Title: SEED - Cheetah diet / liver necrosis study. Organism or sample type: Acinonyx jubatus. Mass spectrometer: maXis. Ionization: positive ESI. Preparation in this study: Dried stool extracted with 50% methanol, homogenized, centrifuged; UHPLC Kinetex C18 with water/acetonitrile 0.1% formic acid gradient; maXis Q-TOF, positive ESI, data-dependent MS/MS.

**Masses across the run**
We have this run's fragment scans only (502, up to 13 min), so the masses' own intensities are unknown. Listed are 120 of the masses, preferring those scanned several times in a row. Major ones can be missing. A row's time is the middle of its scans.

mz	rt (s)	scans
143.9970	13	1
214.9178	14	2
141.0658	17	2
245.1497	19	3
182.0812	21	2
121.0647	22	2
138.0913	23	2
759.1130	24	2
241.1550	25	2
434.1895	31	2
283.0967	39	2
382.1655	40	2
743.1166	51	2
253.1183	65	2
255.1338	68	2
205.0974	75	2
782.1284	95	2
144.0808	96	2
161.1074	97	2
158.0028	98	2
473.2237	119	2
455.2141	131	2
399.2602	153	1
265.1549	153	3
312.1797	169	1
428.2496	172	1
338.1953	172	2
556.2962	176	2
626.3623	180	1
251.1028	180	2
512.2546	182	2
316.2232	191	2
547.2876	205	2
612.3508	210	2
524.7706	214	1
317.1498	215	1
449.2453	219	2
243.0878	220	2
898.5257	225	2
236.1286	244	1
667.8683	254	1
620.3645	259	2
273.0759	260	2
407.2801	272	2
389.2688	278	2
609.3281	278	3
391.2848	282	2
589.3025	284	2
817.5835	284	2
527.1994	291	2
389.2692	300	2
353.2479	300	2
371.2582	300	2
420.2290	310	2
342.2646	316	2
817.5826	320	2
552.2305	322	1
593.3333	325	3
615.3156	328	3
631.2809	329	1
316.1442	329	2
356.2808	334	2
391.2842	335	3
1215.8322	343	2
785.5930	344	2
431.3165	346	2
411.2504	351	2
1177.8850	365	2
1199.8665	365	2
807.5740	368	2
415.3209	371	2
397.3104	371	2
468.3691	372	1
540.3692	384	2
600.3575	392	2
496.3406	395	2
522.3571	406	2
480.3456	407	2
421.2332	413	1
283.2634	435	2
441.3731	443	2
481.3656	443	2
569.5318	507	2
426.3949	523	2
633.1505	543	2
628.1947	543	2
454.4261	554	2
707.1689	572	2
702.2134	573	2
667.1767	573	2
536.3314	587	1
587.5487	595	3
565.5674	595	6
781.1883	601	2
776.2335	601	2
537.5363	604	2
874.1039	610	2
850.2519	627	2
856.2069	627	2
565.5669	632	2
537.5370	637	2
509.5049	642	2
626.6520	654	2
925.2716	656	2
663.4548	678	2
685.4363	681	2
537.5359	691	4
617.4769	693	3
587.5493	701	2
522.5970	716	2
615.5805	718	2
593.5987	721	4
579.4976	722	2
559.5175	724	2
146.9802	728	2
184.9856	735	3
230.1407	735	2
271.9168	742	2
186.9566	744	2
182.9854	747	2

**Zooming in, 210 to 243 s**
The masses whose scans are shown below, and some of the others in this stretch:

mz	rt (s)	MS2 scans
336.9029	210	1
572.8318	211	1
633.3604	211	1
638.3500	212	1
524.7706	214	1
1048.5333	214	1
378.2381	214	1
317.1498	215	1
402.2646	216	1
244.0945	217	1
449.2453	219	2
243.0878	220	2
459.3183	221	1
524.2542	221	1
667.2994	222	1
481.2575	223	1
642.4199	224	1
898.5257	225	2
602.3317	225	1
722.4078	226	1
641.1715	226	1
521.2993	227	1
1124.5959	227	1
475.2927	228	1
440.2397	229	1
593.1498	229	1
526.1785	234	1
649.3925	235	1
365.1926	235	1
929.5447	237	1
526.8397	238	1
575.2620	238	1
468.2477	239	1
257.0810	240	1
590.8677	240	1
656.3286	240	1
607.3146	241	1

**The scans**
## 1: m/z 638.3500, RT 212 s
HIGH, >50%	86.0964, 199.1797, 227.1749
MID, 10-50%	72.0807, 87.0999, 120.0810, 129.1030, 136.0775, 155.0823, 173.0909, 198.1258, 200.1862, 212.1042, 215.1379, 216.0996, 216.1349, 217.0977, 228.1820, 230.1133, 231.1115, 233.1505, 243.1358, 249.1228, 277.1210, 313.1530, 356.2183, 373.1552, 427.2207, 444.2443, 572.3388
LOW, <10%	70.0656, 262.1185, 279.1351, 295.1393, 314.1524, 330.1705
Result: By mass alone: 129.1030 C6H13N2O+, 120.0810 C8H10N+, 86.0964 C5H12N+, 72.0807 C4H10N+, 70.0656 C4H8N+. Possible markers: 120.0810 (phenylalanine immonium), 86.0964 (leucine or isoleucine immonium).

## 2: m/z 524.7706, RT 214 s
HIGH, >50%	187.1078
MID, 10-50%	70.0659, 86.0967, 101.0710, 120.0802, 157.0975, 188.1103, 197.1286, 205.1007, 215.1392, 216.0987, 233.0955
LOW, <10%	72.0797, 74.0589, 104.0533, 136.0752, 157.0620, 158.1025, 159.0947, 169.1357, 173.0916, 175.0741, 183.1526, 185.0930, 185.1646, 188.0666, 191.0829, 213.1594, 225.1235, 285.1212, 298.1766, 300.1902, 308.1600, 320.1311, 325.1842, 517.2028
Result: By mass alone: 173.0916 C7H13N2O3+, 157.0975 C7H13N2O2+, 120.0802 C8H10N+, 101.0710 C4H9N2O+, 86.0967 C5H12N+. Possible markers: 86.0967 (leucine or isoleucine immonium).

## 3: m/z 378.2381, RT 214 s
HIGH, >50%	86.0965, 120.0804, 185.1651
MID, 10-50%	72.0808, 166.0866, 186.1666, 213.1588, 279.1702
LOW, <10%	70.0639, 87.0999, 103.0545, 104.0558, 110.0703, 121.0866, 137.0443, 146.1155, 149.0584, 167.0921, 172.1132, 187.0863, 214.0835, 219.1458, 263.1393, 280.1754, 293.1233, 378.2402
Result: Likely formula C20H31N3O4 ([M+H]+, ion C20H32N3O4+). Class: Polypeptides.
Annotated peaks: m/z 72.0808 C4H10N+ | m/z 86.0965 C5H12N+ | m/z 120.0804 C8H10N+ | m/z 166.0866 C9H12NO2+ | m/z 185.1651 C10H21N2O+ | m/z 263.1393 C14H19N2O3+ | m/z 279.1702 C15H23N2O3+ | m/z 378.2402 precursor
Ranked candidates for C20H31N3O4 [M+H]+: Val-Leu-Phe, CC(C)CC(NC(=O)C(N)C(C)C)C(=O)NC(Cc1ccccc1)C(=O)O, p=0.19 | Val-Ile-Phe, CCC(C)C(NC(=O)C(N)C(C)C)C(=O)NC(Cc1ccccc1)C(=O)O, p=0.08 | something else, p=0.73

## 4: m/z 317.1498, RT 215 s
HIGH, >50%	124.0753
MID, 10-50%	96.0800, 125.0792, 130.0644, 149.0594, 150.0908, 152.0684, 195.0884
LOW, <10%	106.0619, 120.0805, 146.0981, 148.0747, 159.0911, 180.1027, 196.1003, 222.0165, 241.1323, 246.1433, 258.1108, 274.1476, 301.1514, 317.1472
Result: Likely formula C17H20N2O4 ([M+H]+, ion C17H21N2O4+). Class: Carboxylic acids and derivatives.
Annotated peaks: m/z 96.0800 C6H10N+ | m/z 120.0805 C8H10N+ | m/z 124.0753 C7H10NO+ | m/z 130.0644 C9H8N+ | m/z 149.0594 C9H9O2+ | m/z 150.0908 C9H12NO+ | m/z 159.0911 C10H11N2+ | m/z 180.1027 C10H14NO2+ | m/z 195.0884 C10H13NO3+• | m/z 317.1472 precursor

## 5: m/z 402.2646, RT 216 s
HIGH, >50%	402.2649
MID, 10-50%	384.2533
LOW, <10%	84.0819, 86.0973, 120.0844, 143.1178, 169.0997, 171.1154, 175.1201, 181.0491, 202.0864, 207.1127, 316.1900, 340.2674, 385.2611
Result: Ion formula probably C24H36NO4+.
Annotated peaks: m/z 86.0973 C5H12N+ | m/z 181.0491 C9H9O4+ | m/z 202.0864 C12H12NO2+ | m/z 316.1900 C19H26NO3+ | m/z 384.2533 C24H34NO3+ | m/z 385.2611 C24H35NO3+• | m/z 402.2649 precursor
Ranked candidates for C24H35NO4 [M+H]+: Aspochalasin D, CC1=CC2C=C(C)C(C)C3C(CC(C)C)N=C(O)C23C(=O)C=CC(O)C(O)CC1, p=0.14 | Aspochalasin M, CC1=CC2C=C(C)C(C)C3C(CC(C)C)NC(=O)C23C(=O)CCC(O)C(=O)CC1, p=0.13 | Flavipesine A, C=C1CCC(O)C23CCC(O)(O2)C24C(=O)NC(CC(C)C)C2C(C)C(C)=CC4C13, p=0.08 | something else, p=0.65

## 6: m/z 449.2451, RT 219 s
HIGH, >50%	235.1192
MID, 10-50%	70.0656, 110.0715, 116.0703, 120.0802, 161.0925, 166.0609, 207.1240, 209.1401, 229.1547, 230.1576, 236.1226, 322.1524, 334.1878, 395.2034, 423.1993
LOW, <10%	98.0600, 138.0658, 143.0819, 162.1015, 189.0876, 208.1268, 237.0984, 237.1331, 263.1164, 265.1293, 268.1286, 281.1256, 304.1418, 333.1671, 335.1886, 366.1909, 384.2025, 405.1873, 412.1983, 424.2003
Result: Likely magnesium adduct ion: MgC17H37N4O8+.

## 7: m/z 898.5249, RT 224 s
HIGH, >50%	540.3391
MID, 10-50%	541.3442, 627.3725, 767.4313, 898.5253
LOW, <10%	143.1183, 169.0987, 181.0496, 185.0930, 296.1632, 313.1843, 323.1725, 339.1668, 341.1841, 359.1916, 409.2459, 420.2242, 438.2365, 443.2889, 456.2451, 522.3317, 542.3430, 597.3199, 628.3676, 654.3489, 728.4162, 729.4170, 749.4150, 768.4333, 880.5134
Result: Ion formula probably C41H72N9O13+.
Annotated peaks: m/z 341.1841 C16H21N8O+ | m/z 522.3317 C31H44N3O4+ | m/z 654.3489 C33H52NO12+ | m/z 898.5253 precursor

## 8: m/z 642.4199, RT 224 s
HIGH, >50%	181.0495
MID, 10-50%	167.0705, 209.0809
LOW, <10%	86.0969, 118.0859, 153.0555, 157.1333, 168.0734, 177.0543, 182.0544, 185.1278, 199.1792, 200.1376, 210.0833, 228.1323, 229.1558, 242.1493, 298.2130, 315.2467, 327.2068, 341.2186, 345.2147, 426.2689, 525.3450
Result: Likely formula C30H55N7O8 ([M+H]+, ion C30H56N7O8+). This scan alone may not settle the call.
Annotated peaks: m/z 86.0969 C5H12N+ | m/z 167.0705 C9H11O3+ | m/z 181.0495 C9H9O4+ | m/z 185.1278 C9H17N2O2+ | m/z 209.0809 C11H13O4+ | m/z 242.1493 C11H20N3O3+

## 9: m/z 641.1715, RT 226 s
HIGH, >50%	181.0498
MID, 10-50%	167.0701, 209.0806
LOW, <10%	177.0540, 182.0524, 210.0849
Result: Ion formula probably C28H33O17+.
Annotated peaks: m/z 167.0701 C9H11O3+ | m/z 181.0498 C9H9O4+ | m/z 209.0806 C11H13O4+

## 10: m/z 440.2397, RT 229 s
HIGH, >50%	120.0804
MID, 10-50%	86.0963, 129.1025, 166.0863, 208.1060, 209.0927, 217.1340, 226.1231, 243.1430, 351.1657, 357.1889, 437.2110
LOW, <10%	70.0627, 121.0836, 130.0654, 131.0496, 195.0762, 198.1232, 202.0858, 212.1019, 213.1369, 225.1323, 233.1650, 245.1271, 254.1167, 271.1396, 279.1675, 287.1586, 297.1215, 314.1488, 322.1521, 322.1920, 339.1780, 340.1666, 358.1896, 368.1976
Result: By mass alone: 130.0654 C9H8N+, 129.1025 C6H13N2O+, 120.0804 C8H10N+, 86.0963 C5H12N+. Possible markers: 120.0804 (phenylalanine immonium), 86.0963 (leucine or isoleucine immonium).

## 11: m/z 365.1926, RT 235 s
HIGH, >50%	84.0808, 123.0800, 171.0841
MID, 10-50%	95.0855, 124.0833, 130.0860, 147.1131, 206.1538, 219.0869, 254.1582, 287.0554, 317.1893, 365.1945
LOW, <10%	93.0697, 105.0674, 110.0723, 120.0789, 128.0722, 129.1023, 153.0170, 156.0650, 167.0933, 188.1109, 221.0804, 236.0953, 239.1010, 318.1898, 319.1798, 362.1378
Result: Likely formula C16H32N2O3S2 ([M+H]+, ion C16H33N2O3S2+). Class: Carboxylic acids and derivatives.
Annotated peaks: m/z 84.0808 C5H10N+ | m/z 93.0697 C7H9+ | m/z 95.0855 C7H11+ | m/z 123.0800 C8H11O+ | m/z 129.1023 C6H13N2O+ | m/z 130.0860 C6H12NO2+ | m/z 147.1131 C6H15N2O2+ | m/z 156.0650 C7H10NO3+ | m/z 171.0841 C9H15OS+ | m/z 206.1538 C13H20NO+ | m/z 219.0869 C10H19OS2+ | m/z 254.1582 C14H24NOS+ | m/z 317.1893 C15H29N2O3S+ | m/z 365.1945 precursor
Ranked candidates for C16H32N2O3S2 [M+H]+: CSCCC(CCCCC(=O)NCCCCC(N)C(=O)O)SC (in silico), p=0.18 | something else, p=0.82

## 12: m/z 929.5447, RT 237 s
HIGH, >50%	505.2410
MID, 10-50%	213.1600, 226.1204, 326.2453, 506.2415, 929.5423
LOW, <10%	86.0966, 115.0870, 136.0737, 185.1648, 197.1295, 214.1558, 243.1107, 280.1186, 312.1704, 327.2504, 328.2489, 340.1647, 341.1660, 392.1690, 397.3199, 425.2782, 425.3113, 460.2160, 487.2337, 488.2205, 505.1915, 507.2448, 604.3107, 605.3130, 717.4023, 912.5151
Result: Likely formula C45H72N10O11 ([M+H]+, ion C45H73N10O11+).
Annotated peaks: m/z 213.1600 C11H21N2O2+ | m/z 226.1204 C12H18O4+• | m/z 929.5423 precursor

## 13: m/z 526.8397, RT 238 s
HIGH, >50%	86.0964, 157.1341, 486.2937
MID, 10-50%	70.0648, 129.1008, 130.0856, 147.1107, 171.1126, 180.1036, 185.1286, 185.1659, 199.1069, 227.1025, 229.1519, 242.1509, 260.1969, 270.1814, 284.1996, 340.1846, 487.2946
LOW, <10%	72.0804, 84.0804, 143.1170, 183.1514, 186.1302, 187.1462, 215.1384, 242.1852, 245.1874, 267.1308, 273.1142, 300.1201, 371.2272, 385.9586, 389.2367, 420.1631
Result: By mass alone: 157.1341 C8H17N2O+, 86.0964 C5H12N+, 84.0804 C5H10N+, 72.0804 C4H10N+, 70.0648 C4H8N+. Possible markers: 86.0964 (leucine or isoleucine immonium).

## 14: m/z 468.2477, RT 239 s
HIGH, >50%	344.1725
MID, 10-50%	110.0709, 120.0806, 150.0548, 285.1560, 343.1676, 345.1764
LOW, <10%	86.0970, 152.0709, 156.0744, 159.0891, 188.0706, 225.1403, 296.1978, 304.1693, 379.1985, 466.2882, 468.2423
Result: Ion formula probably C26H34N3O5+. May be an in-source fragment.
Annotated peaks: m/z 86.0970 C5H12N+ | m/z 110.0709 C5H8N3+ | m/z 120.0806 C8H10N+ | m/z 150.0548 C8H8NO2+ | m/z 152.0709 C8H10NO2+ | m/z 188.0706 C11H10NO2+ | m/z 285.1560 C14H23NO5+• | m/z 296.1978 C15H26N3O3+ | m/z 304.1693 C21H22NO+ | m/z 344.1725 C19H24N2O4+•

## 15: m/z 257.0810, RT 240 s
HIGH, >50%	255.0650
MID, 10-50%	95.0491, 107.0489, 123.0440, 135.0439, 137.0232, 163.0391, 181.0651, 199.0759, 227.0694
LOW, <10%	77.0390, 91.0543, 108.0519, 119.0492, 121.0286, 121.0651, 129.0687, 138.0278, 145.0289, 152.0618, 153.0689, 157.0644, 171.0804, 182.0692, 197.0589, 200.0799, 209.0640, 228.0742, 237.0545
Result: [M+H]+ of C15H12O4, probably Dihydrodaidzein, O=C1c2ccc(O)cc2OCC1c1ccc(O)cc1. Class: Isoflavonoids.
Annotated peaks: m/z 91.0543 C7H7+ benzyl/tropylium | m/z 95.0491 C6H7O+ | m/z 107.0489 C7H7O+ | m/z 123.0440 C7H7O2+ | m/z 135.0439 C8H7O2+ | m/z 137.0232 C7H5O3+ | m/z 163.0391 C9H7O3+ | m/z 181.0651 C13H9O+ | m/z 199.0759 C13H11O2+
Ranked candidates for C15H12O4 [M+H]+: Dihydrodaidzein, O=C1c2ccc(O)cc2OCC1c1ccc(O)cc1, p=0.78 | isoliquiritigenin, O=C(C=Cc1ccc(O)cc1)c1ccc(O)cc1O, p=0.04 | 5-hydroxy-3-(4-hydroxyphenyl)-2,3-dihydrochromen-4-one, O=C1c2c(O)cccc2OCC1c1ccc(O)cc1, p=0.03 | something else, p=0.15

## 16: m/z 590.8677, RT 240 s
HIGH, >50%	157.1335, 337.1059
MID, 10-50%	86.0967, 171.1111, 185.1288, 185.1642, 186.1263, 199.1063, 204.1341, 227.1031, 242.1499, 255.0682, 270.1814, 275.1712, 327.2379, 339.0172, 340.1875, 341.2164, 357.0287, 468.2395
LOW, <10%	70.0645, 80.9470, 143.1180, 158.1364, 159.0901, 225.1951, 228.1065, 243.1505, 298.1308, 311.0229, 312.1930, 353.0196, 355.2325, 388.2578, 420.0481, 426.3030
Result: By mass alone: 157.1335 C8H17N2O+, 143.1180 C7H15N2O+, 86.0967 C5H12N+, 70.0645 C4H8N+. Possible markers: 86.0967 (leucine or isoleucine immonium).

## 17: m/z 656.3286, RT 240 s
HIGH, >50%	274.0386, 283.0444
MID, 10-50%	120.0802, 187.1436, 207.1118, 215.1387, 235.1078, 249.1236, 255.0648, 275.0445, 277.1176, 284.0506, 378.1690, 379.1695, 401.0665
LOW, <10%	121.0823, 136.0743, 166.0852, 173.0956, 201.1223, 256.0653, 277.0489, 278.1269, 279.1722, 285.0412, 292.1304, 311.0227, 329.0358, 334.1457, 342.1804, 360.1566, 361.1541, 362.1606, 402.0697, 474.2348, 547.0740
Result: Likely formula C33H45N5O9 ([M+H]+, ion C33H46N5O9+). Class: Carboxylic acids and derivatives. This scan alone may not settle the call.
Annotated peaks: m/z 120.0802 C8H10N+ | m/z 187.1436 C9H19N2O2+ | m/z 207.1118 C9H13N5O+• | m/z 215.1387 C10H19N2O3+ | m/z 235.1078 C12H15N2O3+ | m/z 249.1236 C13H17N2O3+ | m/z 255.0648 C15H11O4+ | m/z 277.0489 C17H9O4+ | m/z 277.1176 C14H17N2O4+ | m/z 283.0444 C12H11O8+ | m/z 342.1804 C19H24N3O3+ | m/z 360.1566 C18H22N3O5+ | m/z 361.1541 C22H21N2O3+ | m/z 379.1695 C13H25N5O8+• | m/z 474.2348 C23H32N5O6+
Ranked candidates for C33H45N5O9 [M+H]+: CCC(C)C(NC(=O)C(NC(=O)C(CCC(=O)O)NC(=O)C(N)Cc1ccccc1)C(C)O)C(=O)NC(Cc1ccccc1)C(=O)O (in silico), p=0.10 | CC(C)CC(NC(=O)C(NC(=O)C(CCC(=O)O)NC(=O)C(N)Cc1ccccc1)C(C)O)C(=O)NC(Cc1ccccc1)C(=O)O (in silico), p=0.06 | something else, p=0.84

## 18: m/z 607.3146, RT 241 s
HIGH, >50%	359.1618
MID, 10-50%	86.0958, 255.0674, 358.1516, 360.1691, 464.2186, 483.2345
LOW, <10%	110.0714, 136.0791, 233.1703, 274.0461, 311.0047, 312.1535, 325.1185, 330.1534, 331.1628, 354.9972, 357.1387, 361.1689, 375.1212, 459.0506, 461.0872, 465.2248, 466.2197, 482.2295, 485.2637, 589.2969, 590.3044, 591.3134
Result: Likely formula C33H42N4O7 ([M+H]+, ion C33H43N4O7+). This scan alone may not settle the call.
Annotated peaks: m/z 86.0958 C5H12N+ | m/z 110.0714 C5H8N3+ | m/z 274.0461 C12H8N3O5+ | m/z 325.1185 C18H17N2O4+ | m/z 358.1516 C19H22N2O5+• | m/z 359.1618 C19H23N2O5+ | m/z 360.1691 C19H24N2O5+• | m/z 464.2186 C26H30N3O5+ | m/z 482.2295 C26H32N3O6+ | m/z 485.2637 C27H37N2O6+

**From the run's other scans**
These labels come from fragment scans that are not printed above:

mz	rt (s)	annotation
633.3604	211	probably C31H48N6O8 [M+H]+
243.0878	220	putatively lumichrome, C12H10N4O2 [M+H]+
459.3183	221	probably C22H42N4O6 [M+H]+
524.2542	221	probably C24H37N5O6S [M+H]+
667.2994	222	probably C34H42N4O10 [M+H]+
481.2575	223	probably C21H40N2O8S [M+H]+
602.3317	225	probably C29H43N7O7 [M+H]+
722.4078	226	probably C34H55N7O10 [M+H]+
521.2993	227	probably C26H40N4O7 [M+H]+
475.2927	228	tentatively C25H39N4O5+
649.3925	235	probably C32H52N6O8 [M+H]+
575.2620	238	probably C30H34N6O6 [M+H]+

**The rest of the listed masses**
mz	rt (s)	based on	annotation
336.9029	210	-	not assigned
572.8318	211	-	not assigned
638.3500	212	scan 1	not assigned
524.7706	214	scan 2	not assigned
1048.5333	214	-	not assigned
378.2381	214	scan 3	probably C20H31N3O4 [M+H]+
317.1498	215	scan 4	probably C17H20N2O4 [M+H]+
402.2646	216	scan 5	tentatively C24H36NO4+
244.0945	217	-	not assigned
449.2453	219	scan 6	probably a magnesium adduct ion
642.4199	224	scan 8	probably C30H55N7O8 [M+H]+
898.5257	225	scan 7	tentatively C41H72N9O13+
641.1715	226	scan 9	tentatively C28H33O17+
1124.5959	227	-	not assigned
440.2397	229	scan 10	not assigned
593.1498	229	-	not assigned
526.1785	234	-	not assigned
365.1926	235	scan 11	probably C16H32N2O3S2 [M+H]+
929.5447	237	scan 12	probably C45H72N10O11 [M+H]+
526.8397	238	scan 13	not assigned
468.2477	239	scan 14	tentatively C26H34N3O5+
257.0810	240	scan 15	likely Dihydrodaidzein, C15H12O4 [M+H]+
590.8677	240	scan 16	not assigned
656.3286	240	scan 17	probably C33H45N5O9 [M+H]+
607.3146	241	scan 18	probably C33H42N4O7 [M+H]+